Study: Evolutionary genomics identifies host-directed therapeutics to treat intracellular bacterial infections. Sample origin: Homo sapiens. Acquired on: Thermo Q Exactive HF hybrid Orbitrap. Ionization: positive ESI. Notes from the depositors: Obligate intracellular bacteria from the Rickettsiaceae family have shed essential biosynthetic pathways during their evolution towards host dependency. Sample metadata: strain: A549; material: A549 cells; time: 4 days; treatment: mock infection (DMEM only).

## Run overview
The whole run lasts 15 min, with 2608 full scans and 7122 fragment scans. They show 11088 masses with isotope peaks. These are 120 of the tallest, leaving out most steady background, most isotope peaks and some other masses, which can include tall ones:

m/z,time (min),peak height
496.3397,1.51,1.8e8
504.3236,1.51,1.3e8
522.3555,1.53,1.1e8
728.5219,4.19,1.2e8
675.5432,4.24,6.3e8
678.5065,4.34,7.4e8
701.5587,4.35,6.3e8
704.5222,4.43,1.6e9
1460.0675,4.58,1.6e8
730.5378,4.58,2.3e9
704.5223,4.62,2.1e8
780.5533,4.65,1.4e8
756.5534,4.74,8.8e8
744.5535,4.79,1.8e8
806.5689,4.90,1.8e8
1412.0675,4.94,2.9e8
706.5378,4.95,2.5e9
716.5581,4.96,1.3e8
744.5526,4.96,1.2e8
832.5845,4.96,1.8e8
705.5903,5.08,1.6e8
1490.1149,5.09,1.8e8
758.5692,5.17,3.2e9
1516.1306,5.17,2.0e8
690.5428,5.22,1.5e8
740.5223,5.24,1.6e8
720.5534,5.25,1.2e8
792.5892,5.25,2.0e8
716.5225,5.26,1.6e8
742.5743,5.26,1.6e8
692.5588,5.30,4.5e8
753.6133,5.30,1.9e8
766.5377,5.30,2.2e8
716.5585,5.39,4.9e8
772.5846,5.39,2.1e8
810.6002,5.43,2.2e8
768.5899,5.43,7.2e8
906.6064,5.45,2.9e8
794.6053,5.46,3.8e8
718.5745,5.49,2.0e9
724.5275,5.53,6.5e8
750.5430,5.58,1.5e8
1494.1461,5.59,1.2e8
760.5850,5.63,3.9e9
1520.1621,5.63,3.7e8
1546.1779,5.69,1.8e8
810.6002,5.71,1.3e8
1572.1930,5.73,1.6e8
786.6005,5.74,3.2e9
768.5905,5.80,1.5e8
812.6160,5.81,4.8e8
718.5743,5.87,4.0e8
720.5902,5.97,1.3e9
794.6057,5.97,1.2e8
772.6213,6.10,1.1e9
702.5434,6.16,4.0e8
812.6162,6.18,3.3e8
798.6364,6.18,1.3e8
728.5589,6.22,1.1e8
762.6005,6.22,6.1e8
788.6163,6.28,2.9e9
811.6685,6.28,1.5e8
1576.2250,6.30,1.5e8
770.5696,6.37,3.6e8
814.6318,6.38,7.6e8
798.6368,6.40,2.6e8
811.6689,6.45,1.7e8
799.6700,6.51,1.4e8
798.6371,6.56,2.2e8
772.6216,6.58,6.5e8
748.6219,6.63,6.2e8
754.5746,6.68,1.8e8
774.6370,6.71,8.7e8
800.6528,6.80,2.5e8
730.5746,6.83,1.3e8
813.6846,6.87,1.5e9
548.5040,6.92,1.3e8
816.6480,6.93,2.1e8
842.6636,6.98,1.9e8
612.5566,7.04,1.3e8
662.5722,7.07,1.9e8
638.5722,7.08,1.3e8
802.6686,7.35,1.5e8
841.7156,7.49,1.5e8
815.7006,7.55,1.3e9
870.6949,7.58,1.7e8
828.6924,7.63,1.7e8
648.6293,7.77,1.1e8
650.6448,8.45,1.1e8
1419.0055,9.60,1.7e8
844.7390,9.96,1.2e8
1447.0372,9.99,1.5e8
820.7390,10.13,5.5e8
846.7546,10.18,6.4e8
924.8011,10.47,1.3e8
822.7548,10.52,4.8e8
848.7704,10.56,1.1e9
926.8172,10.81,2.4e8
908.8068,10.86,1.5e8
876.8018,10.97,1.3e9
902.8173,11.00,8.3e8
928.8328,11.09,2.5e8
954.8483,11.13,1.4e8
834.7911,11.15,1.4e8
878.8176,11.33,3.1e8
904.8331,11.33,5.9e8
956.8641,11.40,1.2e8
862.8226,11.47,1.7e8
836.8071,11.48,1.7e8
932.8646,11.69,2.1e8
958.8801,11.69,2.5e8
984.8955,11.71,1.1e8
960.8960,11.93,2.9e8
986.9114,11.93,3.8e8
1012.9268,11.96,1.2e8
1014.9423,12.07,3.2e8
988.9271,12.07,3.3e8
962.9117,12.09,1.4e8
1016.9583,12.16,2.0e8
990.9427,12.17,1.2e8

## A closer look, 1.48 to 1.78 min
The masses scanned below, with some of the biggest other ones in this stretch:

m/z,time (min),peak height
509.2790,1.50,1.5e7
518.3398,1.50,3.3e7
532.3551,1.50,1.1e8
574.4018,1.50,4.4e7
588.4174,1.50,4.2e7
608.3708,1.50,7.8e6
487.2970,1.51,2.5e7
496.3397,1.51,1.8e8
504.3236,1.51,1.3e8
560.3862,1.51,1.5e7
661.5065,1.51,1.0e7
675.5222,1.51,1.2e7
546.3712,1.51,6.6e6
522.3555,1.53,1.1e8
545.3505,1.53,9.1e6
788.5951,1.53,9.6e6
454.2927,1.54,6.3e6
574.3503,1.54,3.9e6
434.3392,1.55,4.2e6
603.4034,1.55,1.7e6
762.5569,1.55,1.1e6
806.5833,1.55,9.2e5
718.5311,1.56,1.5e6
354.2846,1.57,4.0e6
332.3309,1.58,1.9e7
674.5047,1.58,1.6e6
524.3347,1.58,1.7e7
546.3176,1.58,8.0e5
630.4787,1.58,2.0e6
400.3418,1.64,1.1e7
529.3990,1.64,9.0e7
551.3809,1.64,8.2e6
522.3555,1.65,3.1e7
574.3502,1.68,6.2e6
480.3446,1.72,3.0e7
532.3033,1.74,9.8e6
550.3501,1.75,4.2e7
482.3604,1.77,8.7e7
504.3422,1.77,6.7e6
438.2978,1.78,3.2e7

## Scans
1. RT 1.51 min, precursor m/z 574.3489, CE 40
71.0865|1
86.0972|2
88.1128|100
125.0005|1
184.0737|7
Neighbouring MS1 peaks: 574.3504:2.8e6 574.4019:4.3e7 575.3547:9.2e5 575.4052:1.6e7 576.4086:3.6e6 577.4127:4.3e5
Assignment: Low-mass fragments fit 88.1128 C5H14N+. Tentative formulas, best first: C31H48N3O7+, score 0.70; C29H53NO8P+, score 0.23. Top candidate: [M+H]+ of C31H47N3O7. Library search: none. The spectrum may be mixed.

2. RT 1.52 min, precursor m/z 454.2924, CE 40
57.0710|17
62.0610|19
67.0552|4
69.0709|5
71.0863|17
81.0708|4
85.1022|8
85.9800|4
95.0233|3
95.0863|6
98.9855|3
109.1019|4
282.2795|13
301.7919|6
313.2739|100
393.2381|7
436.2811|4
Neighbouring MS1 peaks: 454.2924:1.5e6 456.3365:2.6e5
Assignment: [M+H]+ of LPE 16:0, C21H44NO7P (rule-based lipid annotation).
Assigned peaks: 57.0710 = C4H9+ | 62.0610 = C2H8NO+ | 67.0552 = C5H7+ | 69.0709 = C5H9+ | 71.0863 = C5H11+ | 81.0708 = C6H9+ | 85.1022 = C6H13+ | 95.0863 = C7H11+

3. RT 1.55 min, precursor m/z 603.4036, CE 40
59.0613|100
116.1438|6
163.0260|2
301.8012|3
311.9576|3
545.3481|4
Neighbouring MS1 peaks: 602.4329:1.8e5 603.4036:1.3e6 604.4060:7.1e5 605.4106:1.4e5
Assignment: Low-mass fragments fit 116.1438 C7H18N+, 59.0613 C2H7N2+. No formula scored well. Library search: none.

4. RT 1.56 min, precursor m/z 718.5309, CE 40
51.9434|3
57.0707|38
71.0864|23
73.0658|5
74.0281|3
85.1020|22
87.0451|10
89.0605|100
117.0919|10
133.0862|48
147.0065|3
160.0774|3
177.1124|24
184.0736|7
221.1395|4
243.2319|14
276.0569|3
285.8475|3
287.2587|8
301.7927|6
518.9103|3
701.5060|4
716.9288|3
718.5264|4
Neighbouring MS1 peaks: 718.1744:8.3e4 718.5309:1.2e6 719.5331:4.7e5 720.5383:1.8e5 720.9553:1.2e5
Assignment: Likely formula C35H72O13 ([M+NH4]+, ion C35H76NO13+). Confidence 0.98. Likely class: Organooxygen compounds.
Possible structures for C35H72O13 [M+NH4]+ (probability): CCCCCCCCCCCOCCOCCOCCOCCOCCOCCOCCOCCOCCOCCOCCOCCO, p=0.48 | something else, p=0.52
Assigned peaks: 57.0707 = C4H9+ | 71.0864 = C5H11+ | 73.0658 = C4H9O+ | 85.1020 = C6H13+ | 87.0451 = C4H7O2+ | 89.0605 = C4H9O2+ | 117.0919 = C6H13O2+ | 133.0862 = C6H13O3+ | 177.1124 = C8H17O4+

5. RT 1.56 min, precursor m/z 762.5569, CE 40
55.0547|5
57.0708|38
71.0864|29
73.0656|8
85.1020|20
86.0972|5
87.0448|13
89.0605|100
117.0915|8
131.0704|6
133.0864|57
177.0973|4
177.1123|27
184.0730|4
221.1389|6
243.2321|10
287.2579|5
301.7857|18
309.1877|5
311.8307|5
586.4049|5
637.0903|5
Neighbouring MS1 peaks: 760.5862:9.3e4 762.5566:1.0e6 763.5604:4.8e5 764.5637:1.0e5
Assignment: Likely formula C37H76O14 ([M+NH4]+, ion C37H80NO14+). Confidence 0.86. Likely class: Organooxygen compounds.
Possible structures for C37H76O14 [M+NH4]+ (probability): CCCCCCCCCCCOCCOCCOCCOCCOCCOCCOCCOCCOCCOCCOCCOCCOCCO, p=0.46 | something else, p=0.54
Assigned peaks: 55.0547 = C4H7+ | 57.0708 = C4H9+ | 71.0864 = C5H11+ | 73.0656 = C4H9O+ | 85.1020 = C6H13+ | 87.0448 = C4H7O2+ | 89.0605 = C4H9O2+ | 117.0915 = C6H13O2+ | 131.0704 = C6H11O3+ | 133.0864 = C6H13O3+ | 177.1123 = C8H17O4+ | 221.1389 = C10H21O5+ | 309.1877 = C21H25O2+

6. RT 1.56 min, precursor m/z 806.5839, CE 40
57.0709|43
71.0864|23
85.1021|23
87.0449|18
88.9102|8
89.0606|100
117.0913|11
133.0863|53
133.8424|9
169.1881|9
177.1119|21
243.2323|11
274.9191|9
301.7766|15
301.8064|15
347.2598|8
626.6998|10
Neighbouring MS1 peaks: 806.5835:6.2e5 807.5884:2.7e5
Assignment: Tentatively CCCCCCCCCCCOCCOCCOCCOCCOCCOCCOCCOCCOCCOCCOCCOCCOCCOCCO or a related isomer (C39H80O15, [M+NH4]+). Confidence 0.51. Likely class: Organooxygen compounds.
Possible structures for C39H80O15 [M+NH4]+ (probability): CCCCCCCCCCCOCCOCCOCCOCCOCCOCCOCCOCCOCCOCCOCCOCCOCCOCCO, p=0.38 | something else, p=0.62
Assigned peaks: 57.0709 = C4H9+ | 71.0864 = C5H11+ | 85.1021 = C6H13+ | 87.0449 = C4H7O2+ | 89.0606 = C4H9O2+ | 117.0913 = C6H13O2+ | 133.0863 = C6H13O3+ | 347.2598 = C22H35O3+

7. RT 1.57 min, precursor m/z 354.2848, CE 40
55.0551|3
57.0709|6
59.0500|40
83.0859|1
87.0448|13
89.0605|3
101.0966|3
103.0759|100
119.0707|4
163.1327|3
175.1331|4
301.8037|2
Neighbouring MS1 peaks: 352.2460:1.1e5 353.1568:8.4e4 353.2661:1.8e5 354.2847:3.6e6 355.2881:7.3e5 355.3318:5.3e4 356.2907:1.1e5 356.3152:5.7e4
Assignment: Likely formula C17H36O6 ([M+NH4]+, ion C17H40NO6+). Confidence 0.95. Likely class: Organooxygen compounds.
Possible structures for C17H36O6 [M+NH4]+ (probability): CCCCOCCOCCOCOCCOCCOCCCC, p=0.38 | something else, p=0.62
Assigned peaks: 57.0709 = C4H9+ | 59.0500 = C3H7O+ | 87.0448 = C4H7O2+ | 103.0759 = C5H11O2+

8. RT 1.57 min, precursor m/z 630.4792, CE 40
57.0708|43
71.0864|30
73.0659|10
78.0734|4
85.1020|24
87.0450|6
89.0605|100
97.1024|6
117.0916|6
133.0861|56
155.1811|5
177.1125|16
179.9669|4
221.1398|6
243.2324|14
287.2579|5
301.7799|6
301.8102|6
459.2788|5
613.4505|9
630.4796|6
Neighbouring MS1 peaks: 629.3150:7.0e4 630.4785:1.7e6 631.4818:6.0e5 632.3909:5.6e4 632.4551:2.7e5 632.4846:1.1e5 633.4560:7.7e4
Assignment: Tentatively CCCCCCCCCCCOCCOCCOCCOCCOCCOCCOCCOCCOCCOCCO or a related isomer (C31H64O11, [M+NH4]+). Confidence 0.60. Likely class: Organooxygen compounds.
Assigned peaks: 57.0708 = C4H9+ | 71.0864 = C5H11+ | 73.0659 = C4H9O+ | 85.1020 = C6H13+ | 87.0450 = C4H7O2+ | 89.0605 = C4H9O2+ | 97.1024 = C7H13+ | 117.0916 = C6H13O2+ | 133.0861 = C6H13O3+ | 155.1811 = C11H23+ | 177.1125 = C8H17O4+ | 221.1398 = C10H21O5+ | 243.2324 = C15H31O2+ | 630.4796 = C31H68NO11+ precursor

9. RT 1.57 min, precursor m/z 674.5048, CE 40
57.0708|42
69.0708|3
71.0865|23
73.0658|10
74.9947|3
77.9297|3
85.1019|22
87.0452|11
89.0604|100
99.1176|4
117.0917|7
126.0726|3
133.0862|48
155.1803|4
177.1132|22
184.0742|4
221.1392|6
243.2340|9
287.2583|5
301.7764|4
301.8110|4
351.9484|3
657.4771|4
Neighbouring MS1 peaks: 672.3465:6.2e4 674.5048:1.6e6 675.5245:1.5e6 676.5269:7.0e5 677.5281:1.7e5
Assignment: Tentatively CCCCCCCCCCCOCCOCCOCCOCCOCCOCCOCCOCCOCCOCCOCCO or a related isomer (C33H68O12, [M+NH4]+). Confidence 0.65. Likely class: Organooxygen compounds.
Assigned peaks: 57.0708 = C4H9+ | 71.0865 = C5H11+ | 73.0658 = C4H9O+ | 85.1019 = C6H13+ | 87.0452 = C4H7O2+ | 89.0604 = C4H9O2+ | 117.0917 = C6H13O2+ | 133.0862 = C6H13O3+ | 177.1132 = C8H17O4+ | 221.1392 = C10H21O5+ | 243.2340 = C15H31O2+

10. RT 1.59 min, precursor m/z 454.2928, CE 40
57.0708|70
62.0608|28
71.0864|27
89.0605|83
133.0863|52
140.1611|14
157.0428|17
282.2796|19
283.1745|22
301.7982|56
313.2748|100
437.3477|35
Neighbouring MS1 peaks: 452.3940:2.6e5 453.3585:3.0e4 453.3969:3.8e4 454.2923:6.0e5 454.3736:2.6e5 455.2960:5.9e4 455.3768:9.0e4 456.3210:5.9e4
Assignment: lysophosphatidylethanolamine; LPE 16:0; C21H44NO7P; [M+H]+.
Assigned peaks: 57.0708 = C4H9+ | 62.0608 = C2H8NO+ | 71.0864 = C5H11+ | 89.0605 = C4H9O2+ | 133.0863 = C6H13O3+ | 313.2748 = C19H37O3+

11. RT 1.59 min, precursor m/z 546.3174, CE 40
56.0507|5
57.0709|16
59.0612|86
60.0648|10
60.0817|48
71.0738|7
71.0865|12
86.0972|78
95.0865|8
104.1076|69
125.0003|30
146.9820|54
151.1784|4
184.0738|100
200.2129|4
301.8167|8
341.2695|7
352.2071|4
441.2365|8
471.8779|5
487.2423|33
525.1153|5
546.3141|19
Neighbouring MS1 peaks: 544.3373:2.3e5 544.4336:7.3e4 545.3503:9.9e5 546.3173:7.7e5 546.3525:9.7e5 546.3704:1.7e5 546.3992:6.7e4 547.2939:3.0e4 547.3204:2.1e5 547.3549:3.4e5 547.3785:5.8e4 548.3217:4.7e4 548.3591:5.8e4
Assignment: The ion is C25H50NNaO8P+. Confidence 0.98. Likely class: Glycerophospholipids. Another ion of the same compound would help confirm this.
Assigned peaks: 56.0507 = C3H6N+ | 57.0709 = C4H9+ | 60.0817 = C3H10N+ | 71.0865 = C5H11+ | 86.0972 = C5H12N+ | 95.0865 = C7H11+ | 104.1076 = C5H14NO+ | 146.9820 = C2H5NaO4P+ | 546.3141 = C25H50NNaO8P+ precursor

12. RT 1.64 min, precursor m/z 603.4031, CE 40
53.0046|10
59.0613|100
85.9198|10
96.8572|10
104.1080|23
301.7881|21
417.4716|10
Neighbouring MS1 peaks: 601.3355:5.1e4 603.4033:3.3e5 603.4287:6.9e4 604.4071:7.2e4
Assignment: Low-mass fragments fit 104.1080 C5H14NO+, 59.0613 C2H7N2+. No formula scored well. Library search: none.

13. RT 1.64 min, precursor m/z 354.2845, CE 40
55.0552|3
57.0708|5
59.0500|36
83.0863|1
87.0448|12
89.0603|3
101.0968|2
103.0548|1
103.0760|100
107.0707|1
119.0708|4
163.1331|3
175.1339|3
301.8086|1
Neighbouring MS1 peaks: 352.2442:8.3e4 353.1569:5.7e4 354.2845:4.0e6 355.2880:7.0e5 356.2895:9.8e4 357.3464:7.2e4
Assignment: Likely formula C17H36O6 ([M+NH4]+, ion C17H40NO6+). Confidence 0.95.
Possible structures for C17H36O6 [M+NH4]+ (probability): CCCCOCCOCCOCOCCOCCOCCCC, p=0.38 | something else, p=0.62
Assigned peaks: 57.0708 = C4H9+ | 59.0500 = C3H7O+ | 87.0448 = C4H7O2+ | 103.0760 = C5H11O2+

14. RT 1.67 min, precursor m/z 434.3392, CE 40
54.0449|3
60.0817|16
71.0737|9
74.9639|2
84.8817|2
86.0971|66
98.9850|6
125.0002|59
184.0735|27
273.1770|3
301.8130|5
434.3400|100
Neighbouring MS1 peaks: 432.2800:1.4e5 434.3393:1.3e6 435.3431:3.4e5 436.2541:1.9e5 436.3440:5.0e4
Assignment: Likely formula C23H48NO4P ([M+H]+, ion C23H49NO4P+). Confidence 0.82. Likely class: Organonitrogen compounds.
Assigned peaks: 60.0817 = C3H10N+ | 86.0971 = C5H12N+ | 98.9850 = H4O4P+ | 125.0002 = C2H6O4P+ | 184.0735 = C5H15NO4P+ | 434.3400 = C23H49NO4P+ precursor

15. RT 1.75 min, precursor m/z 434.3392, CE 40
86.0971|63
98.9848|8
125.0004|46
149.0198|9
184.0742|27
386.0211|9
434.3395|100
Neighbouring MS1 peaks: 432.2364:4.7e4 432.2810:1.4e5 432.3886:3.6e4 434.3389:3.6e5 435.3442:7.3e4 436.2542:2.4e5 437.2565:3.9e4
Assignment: Likely formula C23H48NO4P ([M+H]+, ion C23H49NO4P+). Confidence 0.81. Likely class: Organonitrogen compounds.
Assigned peaks: 86.0971 = C5H12N+ | 98.9848 = H4O4P+ | 125.0004 = C2H6O4P+ | 184.0742 = C5H15NO4P+ | 434.3395 = C23H49NO4P+ precursor

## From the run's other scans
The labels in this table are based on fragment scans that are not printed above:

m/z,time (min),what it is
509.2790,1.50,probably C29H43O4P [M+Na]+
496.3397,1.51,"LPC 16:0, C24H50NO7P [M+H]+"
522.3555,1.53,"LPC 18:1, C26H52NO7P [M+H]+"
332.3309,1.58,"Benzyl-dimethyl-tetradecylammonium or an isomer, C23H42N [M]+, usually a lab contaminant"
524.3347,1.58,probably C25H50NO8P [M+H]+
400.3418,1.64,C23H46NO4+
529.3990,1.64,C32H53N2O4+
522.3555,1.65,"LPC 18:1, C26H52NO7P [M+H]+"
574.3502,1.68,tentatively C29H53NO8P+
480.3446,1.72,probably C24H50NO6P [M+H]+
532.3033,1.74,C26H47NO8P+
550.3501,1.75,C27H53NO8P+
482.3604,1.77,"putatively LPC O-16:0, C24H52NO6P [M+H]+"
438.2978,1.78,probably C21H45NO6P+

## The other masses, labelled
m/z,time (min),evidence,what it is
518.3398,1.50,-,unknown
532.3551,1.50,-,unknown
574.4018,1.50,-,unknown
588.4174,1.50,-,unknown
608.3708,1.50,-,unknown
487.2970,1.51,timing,probably [M+H]+ of the molecule that gives 509.2790 (C29H43O4P)
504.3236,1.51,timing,probably [M+NH4]+ of the molecule that gives 509.2790 (C29H43O4P)
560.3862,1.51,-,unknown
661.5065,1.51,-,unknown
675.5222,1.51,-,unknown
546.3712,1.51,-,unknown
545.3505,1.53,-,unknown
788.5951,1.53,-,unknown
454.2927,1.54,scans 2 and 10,"LPE 16:0, C21H44NO7P [M+H]+"
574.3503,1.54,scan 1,unknown
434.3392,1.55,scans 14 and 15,probably C23H48NO4P [M+H]+
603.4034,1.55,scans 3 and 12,unknown
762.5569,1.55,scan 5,probably C37H76O14 [M+NH4]+
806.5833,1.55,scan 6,"tentatively CCCCCCCCCCCOCCOCCOCCOCCOCCOCCOCCOCCOCCOCCOCCOCCOCCOCCO or an isomer, C39H80O15 [M+NH4]+, usually a lab contaminant"
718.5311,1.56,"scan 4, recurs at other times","probably C35H72O13 [M+NH4]+ (perhaps background, or a peak's tail)"
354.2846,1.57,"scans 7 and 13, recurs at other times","probably C17H36O6 [M+NH4]+ (perhaps background, or a peak's tail)"
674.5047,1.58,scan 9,"tentatively CCCCCCCCCCCOCCOCCOCCOCCOCCOCCOCCOCCOCCOCCOCCO or an isomer, C33H68O12 [M+NH4]+, usually a lab contaminant"
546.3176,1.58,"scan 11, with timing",probably [M+Na]+ of the molecule that gives 524.3347 (C25H50NO8P)
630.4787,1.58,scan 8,"tentatively CCCCCCCCCCCOCCOCCOCCOCCOCCOCCOCCOCCOCCOCCO or an isomer, C31H64O11 [M+NH4]+, usually a lab contaminant"
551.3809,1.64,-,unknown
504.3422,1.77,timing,probably [M+Na]+ of the molecule that gives 482.3604 (putatively LPC O-16:0)

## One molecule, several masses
- At 1.50 min, 3 masses probably come from one molecule, C29H43O4P: 509.2790 [M+Na]+, 487.2970 [M+H]+ and 504.3236 [M+NH4]+.
- At 1.58 min, 2 masses probably come from one molecule, C25H50NO8P: 524.3347 [M+H]+ and 546.3176 [M+Na]+.
- At 1.77 min, 2 masses probably come from one molecule, putatively LPC O-16:0 (C24H52NO6P): 482.3604 [M+H]+ and 504.3422 [M+Na]+.